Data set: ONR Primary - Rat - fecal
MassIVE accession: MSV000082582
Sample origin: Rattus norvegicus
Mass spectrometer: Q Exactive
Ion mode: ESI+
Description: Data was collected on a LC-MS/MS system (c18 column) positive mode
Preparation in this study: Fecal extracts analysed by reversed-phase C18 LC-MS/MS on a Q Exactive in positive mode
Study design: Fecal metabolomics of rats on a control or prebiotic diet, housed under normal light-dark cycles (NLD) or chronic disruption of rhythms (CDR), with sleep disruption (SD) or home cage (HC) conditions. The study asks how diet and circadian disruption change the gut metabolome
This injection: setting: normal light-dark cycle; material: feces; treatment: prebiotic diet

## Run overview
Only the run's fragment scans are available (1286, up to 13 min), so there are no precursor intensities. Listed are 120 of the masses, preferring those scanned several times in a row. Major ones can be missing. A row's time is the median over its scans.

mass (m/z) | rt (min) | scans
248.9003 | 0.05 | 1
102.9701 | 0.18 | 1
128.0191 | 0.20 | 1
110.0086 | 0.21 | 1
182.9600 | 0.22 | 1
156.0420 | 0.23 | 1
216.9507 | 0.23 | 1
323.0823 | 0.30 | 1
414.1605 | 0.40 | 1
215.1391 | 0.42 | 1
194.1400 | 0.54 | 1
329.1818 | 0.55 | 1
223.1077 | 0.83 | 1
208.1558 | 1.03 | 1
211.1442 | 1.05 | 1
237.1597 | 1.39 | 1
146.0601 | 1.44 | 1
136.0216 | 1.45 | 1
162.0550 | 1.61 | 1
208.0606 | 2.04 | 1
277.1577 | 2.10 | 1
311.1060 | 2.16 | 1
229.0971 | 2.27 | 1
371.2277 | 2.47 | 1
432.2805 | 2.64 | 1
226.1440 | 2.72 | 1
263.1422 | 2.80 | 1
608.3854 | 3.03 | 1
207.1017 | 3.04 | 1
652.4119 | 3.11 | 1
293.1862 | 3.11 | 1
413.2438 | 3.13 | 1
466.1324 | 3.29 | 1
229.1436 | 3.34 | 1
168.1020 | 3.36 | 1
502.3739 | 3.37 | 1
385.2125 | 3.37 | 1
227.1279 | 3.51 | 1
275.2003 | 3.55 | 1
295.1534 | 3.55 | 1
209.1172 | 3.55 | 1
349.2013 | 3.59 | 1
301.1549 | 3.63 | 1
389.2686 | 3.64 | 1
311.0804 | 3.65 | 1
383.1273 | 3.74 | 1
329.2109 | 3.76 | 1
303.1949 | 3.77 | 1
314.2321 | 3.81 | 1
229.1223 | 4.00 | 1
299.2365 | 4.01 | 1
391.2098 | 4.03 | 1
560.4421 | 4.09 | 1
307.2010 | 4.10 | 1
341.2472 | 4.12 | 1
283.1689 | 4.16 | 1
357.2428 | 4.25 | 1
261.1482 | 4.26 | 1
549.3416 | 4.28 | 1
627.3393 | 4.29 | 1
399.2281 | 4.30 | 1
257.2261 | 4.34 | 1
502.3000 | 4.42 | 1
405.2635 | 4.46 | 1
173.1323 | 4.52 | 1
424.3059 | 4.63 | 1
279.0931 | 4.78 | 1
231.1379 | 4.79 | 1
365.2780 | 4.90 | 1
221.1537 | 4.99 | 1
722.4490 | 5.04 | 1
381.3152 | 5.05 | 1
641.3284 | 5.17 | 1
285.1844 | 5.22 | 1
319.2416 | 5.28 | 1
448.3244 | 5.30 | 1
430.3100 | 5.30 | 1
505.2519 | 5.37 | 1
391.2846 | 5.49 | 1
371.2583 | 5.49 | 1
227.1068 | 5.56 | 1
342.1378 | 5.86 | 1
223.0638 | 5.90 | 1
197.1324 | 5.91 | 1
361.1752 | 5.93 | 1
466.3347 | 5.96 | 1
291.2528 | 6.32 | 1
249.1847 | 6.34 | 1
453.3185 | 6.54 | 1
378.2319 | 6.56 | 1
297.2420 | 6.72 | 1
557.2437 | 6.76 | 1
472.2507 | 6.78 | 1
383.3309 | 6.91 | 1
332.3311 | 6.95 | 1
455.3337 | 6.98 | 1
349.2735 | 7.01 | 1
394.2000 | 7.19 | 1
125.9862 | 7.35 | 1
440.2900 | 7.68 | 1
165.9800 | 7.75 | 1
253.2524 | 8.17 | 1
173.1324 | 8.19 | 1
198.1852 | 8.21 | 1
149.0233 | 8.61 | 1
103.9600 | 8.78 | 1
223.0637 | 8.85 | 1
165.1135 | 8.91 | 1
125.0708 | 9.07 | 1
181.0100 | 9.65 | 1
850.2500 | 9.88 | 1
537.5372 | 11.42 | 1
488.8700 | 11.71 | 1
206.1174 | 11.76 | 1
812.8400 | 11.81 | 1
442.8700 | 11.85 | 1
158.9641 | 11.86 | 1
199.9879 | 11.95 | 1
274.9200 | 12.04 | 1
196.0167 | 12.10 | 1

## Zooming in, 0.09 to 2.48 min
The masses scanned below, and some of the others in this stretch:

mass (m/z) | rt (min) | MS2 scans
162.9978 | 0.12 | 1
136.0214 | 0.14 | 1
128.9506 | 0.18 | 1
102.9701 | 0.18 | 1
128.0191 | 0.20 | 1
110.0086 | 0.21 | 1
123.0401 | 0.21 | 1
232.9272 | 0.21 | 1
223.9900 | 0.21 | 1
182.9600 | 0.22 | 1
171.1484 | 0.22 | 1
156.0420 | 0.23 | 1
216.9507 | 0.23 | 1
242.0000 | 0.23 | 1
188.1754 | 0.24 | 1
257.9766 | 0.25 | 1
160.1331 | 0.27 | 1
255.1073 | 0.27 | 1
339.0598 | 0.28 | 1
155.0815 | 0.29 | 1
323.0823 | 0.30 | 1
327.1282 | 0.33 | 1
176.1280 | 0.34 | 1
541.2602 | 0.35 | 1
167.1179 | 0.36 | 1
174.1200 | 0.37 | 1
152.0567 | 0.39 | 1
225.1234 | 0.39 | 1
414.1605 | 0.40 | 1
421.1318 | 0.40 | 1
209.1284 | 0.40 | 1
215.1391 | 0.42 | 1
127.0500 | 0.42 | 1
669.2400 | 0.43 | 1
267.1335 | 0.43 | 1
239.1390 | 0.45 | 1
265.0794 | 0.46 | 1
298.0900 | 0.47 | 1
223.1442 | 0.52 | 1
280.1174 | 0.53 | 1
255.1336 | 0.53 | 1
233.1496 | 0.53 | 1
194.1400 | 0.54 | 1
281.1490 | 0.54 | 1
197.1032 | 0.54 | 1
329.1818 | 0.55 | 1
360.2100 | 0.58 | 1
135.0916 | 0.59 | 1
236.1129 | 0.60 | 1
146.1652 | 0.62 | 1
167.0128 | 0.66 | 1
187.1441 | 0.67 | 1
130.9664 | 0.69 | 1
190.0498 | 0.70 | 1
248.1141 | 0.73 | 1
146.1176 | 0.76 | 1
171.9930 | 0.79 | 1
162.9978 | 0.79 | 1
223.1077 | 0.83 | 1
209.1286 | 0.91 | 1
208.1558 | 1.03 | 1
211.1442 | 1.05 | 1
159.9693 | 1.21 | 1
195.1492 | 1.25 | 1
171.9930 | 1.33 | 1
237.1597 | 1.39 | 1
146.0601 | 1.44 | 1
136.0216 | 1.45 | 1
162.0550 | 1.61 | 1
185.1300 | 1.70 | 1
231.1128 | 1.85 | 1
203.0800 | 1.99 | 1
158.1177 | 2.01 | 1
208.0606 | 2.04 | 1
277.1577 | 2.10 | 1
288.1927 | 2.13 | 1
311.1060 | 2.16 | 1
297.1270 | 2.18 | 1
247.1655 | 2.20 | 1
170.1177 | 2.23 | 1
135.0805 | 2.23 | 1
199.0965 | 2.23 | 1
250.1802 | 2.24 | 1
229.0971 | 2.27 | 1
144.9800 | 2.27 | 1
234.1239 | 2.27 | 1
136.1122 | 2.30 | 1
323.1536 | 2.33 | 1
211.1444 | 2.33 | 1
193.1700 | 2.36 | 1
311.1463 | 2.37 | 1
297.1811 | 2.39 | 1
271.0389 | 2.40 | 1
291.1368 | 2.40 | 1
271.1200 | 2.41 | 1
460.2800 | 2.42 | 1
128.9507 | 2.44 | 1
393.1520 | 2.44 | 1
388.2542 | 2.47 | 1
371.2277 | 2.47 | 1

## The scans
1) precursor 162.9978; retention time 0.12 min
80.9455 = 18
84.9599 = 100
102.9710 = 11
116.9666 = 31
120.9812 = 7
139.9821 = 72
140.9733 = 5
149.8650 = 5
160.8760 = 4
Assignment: Reads as inorganic or metal-containing ion. This scan alone may not settle the call.

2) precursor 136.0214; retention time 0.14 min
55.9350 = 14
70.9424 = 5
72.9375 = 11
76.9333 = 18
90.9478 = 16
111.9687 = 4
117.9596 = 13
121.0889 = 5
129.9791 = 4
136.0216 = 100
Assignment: Reads as inorganic or metal-containing ion.

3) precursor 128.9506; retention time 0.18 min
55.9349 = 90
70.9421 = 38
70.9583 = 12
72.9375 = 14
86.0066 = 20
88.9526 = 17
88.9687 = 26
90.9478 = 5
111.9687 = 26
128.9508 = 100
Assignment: Reads as inorganic or metal-containing ion.

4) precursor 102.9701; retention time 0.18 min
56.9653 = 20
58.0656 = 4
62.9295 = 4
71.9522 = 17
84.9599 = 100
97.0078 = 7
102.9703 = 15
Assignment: Reads as inorganic or metal-containing ion.

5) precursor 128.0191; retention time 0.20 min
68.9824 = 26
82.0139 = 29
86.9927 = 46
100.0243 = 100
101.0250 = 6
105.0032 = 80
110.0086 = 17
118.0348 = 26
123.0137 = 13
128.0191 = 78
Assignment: Reads as magnesium adduct ion (MgC3H6NO3+).

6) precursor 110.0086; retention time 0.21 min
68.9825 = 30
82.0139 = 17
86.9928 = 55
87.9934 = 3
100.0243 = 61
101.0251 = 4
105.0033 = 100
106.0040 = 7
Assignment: Reads as magnesium adduct ion (MgC3H4NO2+).

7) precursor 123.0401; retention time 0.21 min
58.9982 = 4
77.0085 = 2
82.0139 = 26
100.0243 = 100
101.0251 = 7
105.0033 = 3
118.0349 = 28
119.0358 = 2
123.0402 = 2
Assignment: Reads as magnesium adduct ion (MgC4H7N2O+).

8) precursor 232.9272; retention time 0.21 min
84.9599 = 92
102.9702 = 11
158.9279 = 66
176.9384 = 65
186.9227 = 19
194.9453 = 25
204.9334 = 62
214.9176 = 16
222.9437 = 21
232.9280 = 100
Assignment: Reads as inorganic or metal-containing ion.

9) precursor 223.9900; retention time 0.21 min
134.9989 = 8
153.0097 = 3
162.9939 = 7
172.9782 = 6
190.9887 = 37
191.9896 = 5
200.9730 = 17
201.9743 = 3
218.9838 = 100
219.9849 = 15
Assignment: Reads as metal adduct ion.

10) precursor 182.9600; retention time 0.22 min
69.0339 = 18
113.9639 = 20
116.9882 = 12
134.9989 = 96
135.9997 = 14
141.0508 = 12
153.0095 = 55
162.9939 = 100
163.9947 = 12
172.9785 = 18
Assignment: Reads as calcium adduct ion (CaC6H2NO2Na+).

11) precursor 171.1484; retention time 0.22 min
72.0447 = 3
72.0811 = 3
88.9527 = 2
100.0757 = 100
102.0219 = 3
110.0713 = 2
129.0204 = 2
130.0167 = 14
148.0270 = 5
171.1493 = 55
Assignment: The ion is C9H19N2O+. This scan alone may not settle the call.
Assigned peaks: 100.0757 = C5H10NO+ (C4H9N lost) | 171.1493 = C9H19N2O+ (precursor)

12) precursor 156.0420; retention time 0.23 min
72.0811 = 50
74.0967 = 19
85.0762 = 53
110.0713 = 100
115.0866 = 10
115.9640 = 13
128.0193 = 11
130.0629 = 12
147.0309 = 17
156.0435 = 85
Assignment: Reads as inorganic or metal-containing ion. This scan alone may not settle the call.

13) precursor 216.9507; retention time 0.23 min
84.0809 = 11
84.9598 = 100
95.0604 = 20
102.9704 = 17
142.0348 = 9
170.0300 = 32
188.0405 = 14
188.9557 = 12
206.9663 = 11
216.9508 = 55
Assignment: Reads as inorganic or metal-containing ion. This scan alone may not settle the call.

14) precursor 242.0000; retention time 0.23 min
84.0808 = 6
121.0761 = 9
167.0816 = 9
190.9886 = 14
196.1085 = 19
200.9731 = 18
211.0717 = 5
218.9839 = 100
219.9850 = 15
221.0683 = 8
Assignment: Reads as inorganic or metal-containing ion. This scan alone may not settle the call.

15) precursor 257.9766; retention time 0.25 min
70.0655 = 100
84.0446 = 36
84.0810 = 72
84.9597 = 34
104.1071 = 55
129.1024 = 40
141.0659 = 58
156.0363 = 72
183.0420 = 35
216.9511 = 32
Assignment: Reads as inorganic or metal-containing ion. This scan alone may not settle the call.

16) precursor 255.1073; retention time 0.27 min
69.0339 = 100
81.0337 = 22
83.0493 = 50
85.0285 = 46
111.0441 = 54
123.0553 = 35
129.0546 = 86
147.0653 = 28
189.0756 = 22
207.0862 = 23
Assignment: Small ions: 123.0553 C6H7N2O+, 69.0339 C4H5O+. Formula: undetermined. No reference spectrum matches.

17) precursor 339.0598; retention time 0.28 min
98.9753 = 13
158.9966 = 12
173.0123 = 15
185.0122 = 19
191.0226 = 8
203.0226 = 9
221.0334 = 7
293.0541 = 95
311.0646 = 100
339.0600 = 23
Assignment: Reads as metal adduct ion.

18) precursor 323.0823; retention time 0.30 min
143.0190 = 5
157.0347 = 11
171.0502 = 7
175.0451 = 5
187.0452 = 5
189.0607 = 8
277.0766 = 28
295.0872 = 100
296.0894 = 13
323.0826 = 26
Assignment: Precursor loses CO to 295.0872, CH2O2 to 277.0766. Formula: undetermined. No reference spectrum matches.

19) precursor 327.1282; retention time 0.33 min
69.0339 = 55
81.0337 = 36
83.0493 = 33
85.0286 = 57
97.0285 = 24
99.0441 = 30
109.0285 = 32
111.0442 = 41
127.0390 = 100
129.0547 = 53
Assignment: The ion is C12H23O10+.
Assigned peaks: 69.0339 = C4H5O+ | 81.0337 = C5H5O+ | 83.0493 = C5H7O+ | 85.0286 = C4H5O2+ | 97.0285 = C5H5O2+ | 99.0441 = C5H7O2+ | 109.0285 = C6H5O2+ | 111.0442 = C6H7O2+ | 127.0390 = C6H7O3+ | 129.0547 = C6H9O3+
Possible structures for C12H24O11 [M+H-H2O]+ (probability): maltitol, OCC(O)C(O)C(OC1OC(CO)C(O)C(O)C1O)C(O)CO 0.28 | alpha-Galf-(1->2)-Gal-OH, OCC(O)C(O)C(O)C(CO)OC1OC(C(O)CO)C(O)C1O 0.03 | not listed 0.69

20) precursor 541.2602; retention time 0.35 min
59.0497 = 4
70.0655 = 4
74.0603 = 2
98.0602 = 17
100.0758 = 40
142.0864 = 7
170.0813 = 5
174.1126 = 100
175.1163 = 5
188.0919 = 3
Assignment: Candidate ion formulas, none certain: C22H41N2O13+, score 0.62. Assuming C22H41N2O13+: assigned product ions: 174.1126 C8H16NO3+, 170.0813 C8H12NO3+, 142.0864 C7H12NO2+, 100.0758 C5H10NO+, 98.0602 C5H8NO+, 59.0497 C3H7O+. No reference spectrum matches.

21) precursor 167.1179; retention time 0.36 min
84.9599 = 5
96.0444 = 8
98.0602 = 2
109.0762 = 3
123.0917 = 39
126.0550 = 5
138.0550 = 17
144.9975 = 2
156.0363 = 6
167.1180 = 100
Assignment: The ion is C9H15N2O+. This scan alone may not settle the call.
Assigned peaks: 96.0444 = C5H6NO+ (C4H9N lost) | 98.0602 = C5H8NO+ (C4H7N lost) | 109.0762 = C6H9N2+ (C3H6O lost) | 123.0917 = C7H11N2+ (C2H4O lost) | 167.1180 = C9H15N2O+ (precursor)

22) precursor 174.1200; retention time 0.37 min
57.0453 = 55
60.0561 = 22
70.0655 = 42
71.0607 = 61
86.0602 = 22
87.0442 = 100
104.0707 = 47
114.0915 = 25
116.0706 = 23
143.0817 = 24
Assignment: Formula: undetermined. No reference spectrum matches.

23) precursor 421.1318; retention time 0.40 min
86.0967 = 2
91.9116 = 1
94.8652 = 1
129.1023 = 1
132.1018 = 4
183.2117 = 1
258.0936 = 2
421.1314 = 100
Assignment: Small ions: 132.1018 C6H14NO2+, 129.1023 C6H13N2O+, 86.0967 C5H12N+. Often a marker: 86.0967 (leucine or isoleucine immonium); isomers are possible. Formula: undetermined. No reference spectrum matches.

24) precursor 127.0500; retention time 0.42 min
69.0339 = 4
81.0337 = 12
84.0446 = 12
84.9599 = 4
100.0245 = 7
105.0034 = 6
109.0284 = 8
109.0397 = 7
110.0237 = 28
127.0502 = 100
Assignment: Likely formula C5H6N2O2 ([M+H]+, ion C5H7N2O2+).
Assigned peaks: 69.0339 = C4H5O+ (CH2N2O lost) | 84.0446 = C4H6NO+ (HNCO lost) | 109.0397 = C5H5N2O+ (H2O lost) | 110.0237 = C5H4NO2+ (NH3 lost) | 127.0502 = C5H7N2O2+ (precursor)
Possible structures for C5H6N2O2 [M+H]+ (probability): Thymine, Cc1cnc(O)nc1O 0.35 | not listed 0.65

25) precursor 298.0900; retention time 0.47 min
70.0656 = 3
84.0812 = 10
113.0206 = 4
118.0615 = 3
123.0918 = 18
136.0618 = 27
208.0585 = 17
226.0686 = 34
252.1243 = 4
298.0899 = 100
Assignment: Likely formula C11H17NO7 ([M+Na]+, ion C11H17NNaO7+).
Assigned peaks: 70.0656 = C4H8N+ | 84.0812 = C5H10N+ | 113.0206 = C3H6NaO3+ | 208.0585 = C8H11NNaO4+ (C3H6O3 lost) | 226.0686 = C8H13NNaO5+ (C3H4O2 lost) | 298.0899 = C11H17NNaO7+ (precursor)
Possible structures for C11H17NO7 [M+Na]+ (probability): CC(O)=NC1C2OCC(O2)C(O)C1OC(C)C(=O)O 0.15 | CC(=O)NC1C2COC(O2)C(O)C1OC(C)C(=O)O 0.03 | not listed 0.82

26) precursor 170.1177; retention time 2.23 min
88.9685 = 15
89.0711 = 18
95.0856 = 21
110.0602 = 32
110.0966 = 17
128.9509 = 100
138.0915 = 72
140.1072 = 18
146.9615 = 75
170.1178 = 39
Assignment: Likely formula C9H15NO2 ([M+H]+, ion C9H16NO2+).

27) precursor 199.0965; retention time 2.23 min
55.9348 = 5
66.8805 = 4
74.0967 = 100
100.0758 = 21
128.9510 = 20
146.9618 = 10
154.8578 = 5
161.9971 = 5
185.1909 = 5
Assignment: Tentative composition C10H15O4+. The call may need more than this one scan. Much of the strong signal is not assigned to this ion.

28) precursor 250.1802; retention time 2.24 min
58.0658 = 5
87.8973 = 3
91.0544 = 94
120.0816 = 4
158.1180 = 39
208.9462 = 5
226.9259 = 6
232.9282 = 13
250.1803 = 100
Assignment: Likely formula C15H24NO2 ([M]+, ion C15H24NO2+).
Assigned peaks: 58.0658 = C3H8N+ | 91.0544 = C7H7+ | 158.1180 = C8H16NO2+ (C7H8 lost) | 250.1803 = C15H24NO2+ (precursor)
Possible structures for C15H24NO2 [M]+ (probability): C[N+](C)(CCCCCC(=O)O)Cc1ccccc1 (in silico) 0.23 | not listed 0.77

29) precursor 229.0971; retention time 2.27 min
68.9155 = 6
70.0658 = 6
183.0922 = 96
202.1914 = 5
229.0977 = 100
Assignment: Likely formula C13H12N2O2 ([M+H]+, ion C13H13N2O2+).
Assigned peaks: 70.0658 = C4H8N+ | 183.0922 = C12H11N2+ (CH2O2 lost) | 229.0977 = C13H13N2O2+ (precursor)

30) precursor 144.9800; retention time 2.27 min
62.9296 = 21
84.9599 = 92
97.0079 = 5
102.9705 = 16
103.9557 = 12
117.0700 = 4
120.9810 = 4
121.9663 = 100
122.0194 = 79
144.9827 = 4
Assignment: Reads as inorganic or metal-containing ion.

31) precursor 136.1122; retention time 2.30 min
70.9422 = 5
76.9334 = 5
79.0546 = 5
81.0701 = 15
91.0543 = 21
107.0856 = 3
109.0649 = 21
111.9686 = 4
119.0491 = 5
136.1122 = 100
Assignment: The ion is C9H14N+.
Assigned peaks: 79.0546 = C6H7+ (C3H7N lost) | 81.0701 = C6H9+ (C3H5N lost) | 91.0543 = C7H7+ (C2H7N lost) | 107.0856 = C8H11+ (CH3N lost) | 136.1122 = C9H14N+ (precursor)

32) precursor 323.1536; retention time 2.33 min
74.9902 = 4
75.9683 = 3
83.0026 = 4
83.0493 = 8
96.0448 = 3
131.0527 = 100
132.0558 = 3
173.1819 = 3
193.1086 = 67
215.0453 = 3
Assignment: Candidate ion formulas, none certain: C15H23N4O2S+, score 0.68. If right, neutral C15H22N4O2S, [M+H]+. Assuming C15H23N4O2S+: assigned product ions: 193.1086 C9H13N4O+, 131.0527 C6H11OS+, 83.0493 C5H7O+, 74.9902 C2H3OS+. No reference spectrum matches.

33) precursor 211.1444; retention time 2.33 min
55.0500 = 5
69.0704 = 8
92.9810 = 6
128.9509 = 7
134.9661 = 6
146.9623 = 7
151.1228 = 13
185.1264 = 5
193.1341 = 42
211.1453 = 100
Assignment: Likely formula C11H18N2O2 ([M+H]+, ion C11H19N2O2+). This scan alone may not settle the call.
Assigned peaks: 69.0704 = C5H9+ | 151.1228 = C9H15N2+ (C2H4O2 lost) | 193.1341 = C11H17N2O+ (H2O lost) | 211.1453 = C11H19N2O2+ (precursor)

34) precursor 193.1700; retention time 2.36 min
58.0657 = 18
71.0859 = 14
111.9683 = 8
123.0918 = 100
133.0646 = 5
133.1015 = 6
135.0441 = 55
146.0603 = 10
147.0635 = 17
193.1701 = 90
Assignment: Tentative composition C12H21N2+.
Assigned peaks: 58.0657 = C3H8N+ | 71.0859 = C5H11+ | 123.0918 = C7H11N2+ (C5H10 lost) | 133.1015 = C10H13+ (C2H8N2 lost) | 193.1701 = C12H21N2+ (precursor)

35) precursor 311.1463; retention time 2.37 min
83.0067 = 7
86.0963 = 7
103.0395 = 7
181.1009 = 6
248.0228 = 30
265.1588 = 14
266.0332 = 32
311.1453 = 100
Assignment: Small ions: 103.0395 C4H7O3+, 86.0963 C5H12N+. Often a marker: 86.0963 (leucine or isoleucine immonium); isomers are possible. Formula: undetermined. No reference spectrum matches.

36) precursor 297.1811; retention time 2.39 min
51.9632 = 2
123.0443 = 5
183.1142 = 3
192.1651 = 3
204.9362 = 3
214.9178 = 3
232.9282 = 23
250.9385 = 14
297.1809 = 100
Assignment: Reads as inorganic or metal-containing ion. This scan alone may not settle the call.

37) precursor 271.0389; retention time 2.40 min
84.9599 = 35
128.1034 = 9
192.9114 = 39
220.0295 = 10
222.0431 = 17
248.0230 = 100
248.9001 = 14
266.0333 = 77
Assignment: Reads as metal adduct ion.

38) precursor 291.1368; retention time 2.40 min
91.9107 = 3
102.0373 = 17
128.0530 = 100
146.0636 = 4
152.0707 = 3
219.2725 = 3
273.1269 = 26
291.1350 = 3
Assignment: Precursor loses H2O to 273.1269. Candidate ion formulas, none certain: C12H23N2O4S+, score 0.81. If right, neutral C12H22N2O4S, [M+H]+. Assuming C12H23N2O4S+: assigned product ions: 273.1269 C12H21N2O3S+, 146.0636 C6H12NOS+, 128.0530 C6H10NS+, 102.0373 C4H8NS+. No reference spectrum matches.

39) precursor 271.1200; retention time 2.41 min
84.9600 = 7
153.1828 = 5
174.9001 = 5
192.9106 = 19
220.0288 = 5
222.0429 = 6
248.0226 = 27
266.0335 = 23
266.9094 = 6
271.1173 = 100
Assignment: Formula: undetermined. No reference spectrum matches.

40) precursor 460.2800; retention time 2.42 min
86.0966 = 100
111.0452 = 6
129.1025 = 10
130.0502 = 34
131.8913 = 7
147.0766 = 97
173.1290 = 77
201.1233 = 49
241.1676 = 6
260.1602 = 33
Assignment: Candidate ion formulas, none certain: C25H38N3O5+, score 0.59. If right, neutral C25H37N3O5, [M+H]+. Assuming C25H38N3O5+: assigned ions: 260.1602 C11H22N3O4+, 201.1233 C9H17N2O3+, 173.1290 C8H17N2O2+, 147.0766 C5H11N2O3+, 130.0502 C5H8NO3+, 129.1025 C6H13N2O+, 111.0452 C6H7O2+, 86.0966 C5H12N+. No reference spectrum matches.

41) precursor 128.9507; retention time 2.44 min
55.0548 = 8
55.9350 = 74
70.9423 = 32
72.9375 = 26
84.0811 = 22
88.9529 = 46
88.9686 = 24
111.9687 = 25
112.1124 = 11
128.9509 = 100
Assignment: Reads as inorganic or metal-containing ion.

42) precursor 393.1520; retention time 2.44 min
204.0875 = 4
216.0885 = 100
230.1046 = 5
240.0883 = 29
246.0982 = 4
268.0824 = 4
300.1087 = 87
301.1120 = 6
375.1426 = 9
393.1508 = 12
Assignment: Tentatively COC(=O)NC(C(=O)OC)C(O)Cc1c(C)nc2n(C)c3nc[nH]c3c(=O)n12 (C16H20N6O6, [M+H]+).
Assigned peaks: 216.0885 = C10H10N5O+ | 230.1046 = C11H12N5O+ | 240.0883 = C12H10N5O+ | 300.1087 = C14H14N5O3+ (C2H7NO3 lost) | 375.1426 = C16H19N6O5+ (H2O lost) | 393.1508 = C16H21N6O6+ (precursor)
Possible structures for C16H20N6O6 [M+H]+ (probability): COC(=O)NC(C(=O)OC)C(O)Cc1c(C)nc2n(C)c3nc[nH]c3c(=O)n12 0.67 | COC(=O)NC(CC(O)c1c(C)nc2n(C)c3nc[nH]c3c(=O)n12)C(=O)OC (in silico) 0.03 | not listed 0.30

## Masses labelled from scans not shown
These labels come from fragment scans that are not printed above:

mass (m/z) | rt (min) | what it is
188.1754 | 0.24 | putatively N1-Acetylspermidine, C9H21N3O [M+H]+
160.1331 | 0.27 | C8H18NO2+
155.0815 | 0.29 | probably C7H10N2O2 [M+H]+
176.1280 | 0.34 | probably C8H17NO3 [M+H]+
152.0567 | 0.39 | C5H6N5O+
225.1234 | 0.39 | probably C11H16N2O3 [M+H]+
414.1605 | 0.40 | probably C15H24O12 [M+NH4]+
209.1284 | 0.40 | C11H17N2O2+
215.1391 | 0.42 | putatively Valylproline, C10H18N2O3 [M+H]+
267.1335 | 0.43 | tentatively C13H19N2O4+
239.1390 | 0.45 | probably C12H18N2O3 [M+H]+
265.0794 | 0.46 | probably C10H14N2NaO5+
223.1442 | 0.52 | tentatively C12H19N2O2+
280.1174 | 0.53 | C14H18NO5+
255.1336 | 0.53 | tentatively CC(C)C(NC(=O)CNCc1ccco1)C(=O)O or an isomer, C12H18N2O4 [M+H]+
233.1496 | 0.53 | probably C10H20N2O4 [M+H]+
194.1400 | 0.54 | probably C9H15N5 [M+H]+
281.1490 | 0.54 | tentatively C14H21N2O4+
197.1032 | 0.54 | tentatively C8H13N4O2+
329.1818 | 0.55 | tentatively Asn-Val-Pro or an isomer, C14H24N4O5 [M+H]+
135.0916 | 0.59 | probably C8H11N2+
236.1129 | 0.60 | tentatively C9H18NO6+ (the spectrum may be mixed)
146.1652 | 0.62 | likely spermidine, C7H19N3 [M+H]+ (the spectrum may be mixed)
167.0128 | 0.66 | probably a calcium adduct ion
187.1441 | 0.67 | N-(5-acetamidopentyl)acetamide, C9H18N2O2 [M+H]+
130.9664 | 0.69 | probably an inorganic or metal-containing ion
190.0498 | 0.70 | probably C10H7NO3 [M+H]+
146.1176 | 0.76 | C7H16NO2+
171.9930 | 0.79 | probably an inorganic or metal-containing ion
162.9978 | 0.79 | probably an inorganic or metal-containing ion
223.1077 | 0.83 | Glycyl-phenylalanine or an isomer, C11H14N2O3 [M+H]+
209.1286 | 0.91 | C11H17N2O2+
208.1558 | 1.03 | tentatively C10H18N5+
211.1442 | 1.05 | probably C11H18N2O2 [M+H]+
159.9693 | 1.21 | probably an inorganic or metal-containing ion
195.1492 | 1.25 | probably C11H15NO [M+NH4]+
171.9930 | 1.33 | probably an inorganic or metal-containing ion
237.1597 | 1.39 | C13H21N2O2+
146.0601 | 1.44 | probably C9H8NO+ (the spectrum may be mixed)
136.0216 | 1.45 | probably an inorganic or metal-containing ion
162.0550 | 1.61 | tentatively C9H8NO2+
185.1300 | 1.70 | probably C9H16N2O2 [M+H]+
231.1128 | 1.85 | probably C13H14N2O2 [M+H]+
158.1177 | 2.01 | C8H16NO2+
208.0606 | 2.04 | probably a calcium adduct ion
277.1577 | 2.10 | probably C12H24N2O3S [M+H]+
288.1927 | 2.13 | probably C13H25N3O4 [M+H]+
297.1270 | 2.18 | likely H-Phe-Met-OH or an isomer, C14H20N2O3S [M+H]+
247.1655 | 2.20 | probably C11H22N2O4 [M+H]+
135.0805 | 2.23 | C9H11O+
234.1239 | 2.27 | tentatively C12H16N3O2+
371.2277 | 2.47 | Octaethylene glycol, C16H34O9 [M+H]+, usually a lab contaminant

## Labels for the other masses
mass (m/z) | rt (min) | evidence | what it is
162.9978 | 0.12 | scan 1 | probably an inorganic or metal-containing ion
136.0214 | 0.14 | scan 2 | probably an inorganic or metal-containing ion
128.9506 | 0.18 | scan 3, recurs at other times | probably an inorganic or metal-containing ion (perhaps background, or a peak's tail)
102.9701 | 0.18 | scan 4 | probably an inorganic or metal-containing ion
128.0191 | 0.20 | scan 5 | probably a magnesium adduct ion
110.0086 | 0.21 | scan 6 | probably a magnesium adduct ion
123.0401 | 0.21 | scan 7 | probably a magnesium adduct ion
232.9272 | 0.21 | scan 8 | probably an inorganic or metal-containing ion
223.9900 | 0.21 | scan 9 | probably a metal adduct ion
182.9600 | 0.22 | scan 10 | probably a calcium adduct ion
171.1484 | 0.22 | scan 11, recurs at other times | probably C9H19N2O+ (perhaps background, or a peak's tail)
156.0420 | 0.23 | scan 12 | probably an inorganic or metal-containing ion
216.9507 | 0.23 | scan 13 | probably an inorganic or metal-containing ion
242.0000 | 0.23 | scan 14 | probably an inorganic or metal-containing ion
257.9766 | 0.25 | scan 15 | probably an inorganic or metal-containing ion
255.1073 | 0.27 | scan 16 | unlabelled
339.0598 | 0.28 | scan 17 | probably a metal adduct ion
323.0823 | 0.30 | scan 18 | unlabelled
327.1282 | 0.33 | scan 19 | C12H23O10+
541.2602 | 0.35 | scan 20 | unlabelled
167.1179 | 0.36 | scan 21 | probably C9H15N2O+
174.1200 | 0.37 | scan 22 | unlabelled
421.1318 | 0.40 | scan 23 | unlabelled
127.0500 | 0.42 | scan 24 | probably C5H6N2O2 [M+H]+
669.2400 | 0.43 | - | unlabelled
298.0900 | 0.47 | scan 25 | probably C11H17NO7 [M+Na]+
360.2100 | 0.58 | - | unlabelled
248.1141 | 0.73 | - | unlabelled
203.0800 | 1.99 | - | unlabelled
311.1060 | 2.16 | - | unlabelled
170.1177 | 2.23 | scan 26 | probably C9H15NO2 [M+H]+
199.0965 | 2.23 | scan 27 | tentatively C10H15O4+ (the spectrum may be mixed)
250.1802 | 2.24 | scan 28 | probably C15H24NO2 [M]+
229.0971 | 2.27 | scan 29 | probably C13H12N2O2 [M+H]+
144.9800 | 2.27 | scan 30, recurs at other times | probably an inorganic or metal-containing ion (perhaps background, or a peak's tail)
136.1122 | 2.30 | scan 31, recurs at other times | C9H14N+ (perhaps background, or a peak's tail)
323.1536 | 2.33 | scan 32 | unlabelled
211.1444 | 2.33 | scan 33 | probably C11H18N2O2 [M+H]+
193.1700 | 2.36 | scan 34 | tentatively C12H21N2+
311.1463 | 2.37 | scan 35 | unlabelled
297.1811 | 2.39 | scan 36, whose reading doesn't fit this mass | unlabelled
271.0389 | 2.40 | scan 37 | probably a metal adduct ion
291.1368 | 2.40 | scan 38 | unlabelled
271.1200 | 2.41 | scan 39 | unlabelled
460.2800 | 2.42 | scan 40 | unlabelled
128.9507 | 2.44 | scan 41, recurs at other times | probably an inorganic or metal-containing ion (perhaps background, or a peak's tail)
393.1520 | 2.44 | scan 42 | tentatively COC(=O)NC(C(=O)OC)C(O)Cc1c(C)nc2n(C)c3nc[nH]c3c(=O)n12, C16H20N6O6 [M+H]+
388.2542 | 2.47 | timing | probably [M+NH4]+ of the molecule that gives 371.2277 (Octaethylene glycol), usually a lab contaminant

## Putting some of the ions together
- At 2.47 min, 2 masses probably come from one molecule, Octaethylene glycol (C16H34O9), usually a lab contaminant: 371.2277 [M+H]+ and 388.2542 [M+NH4]+.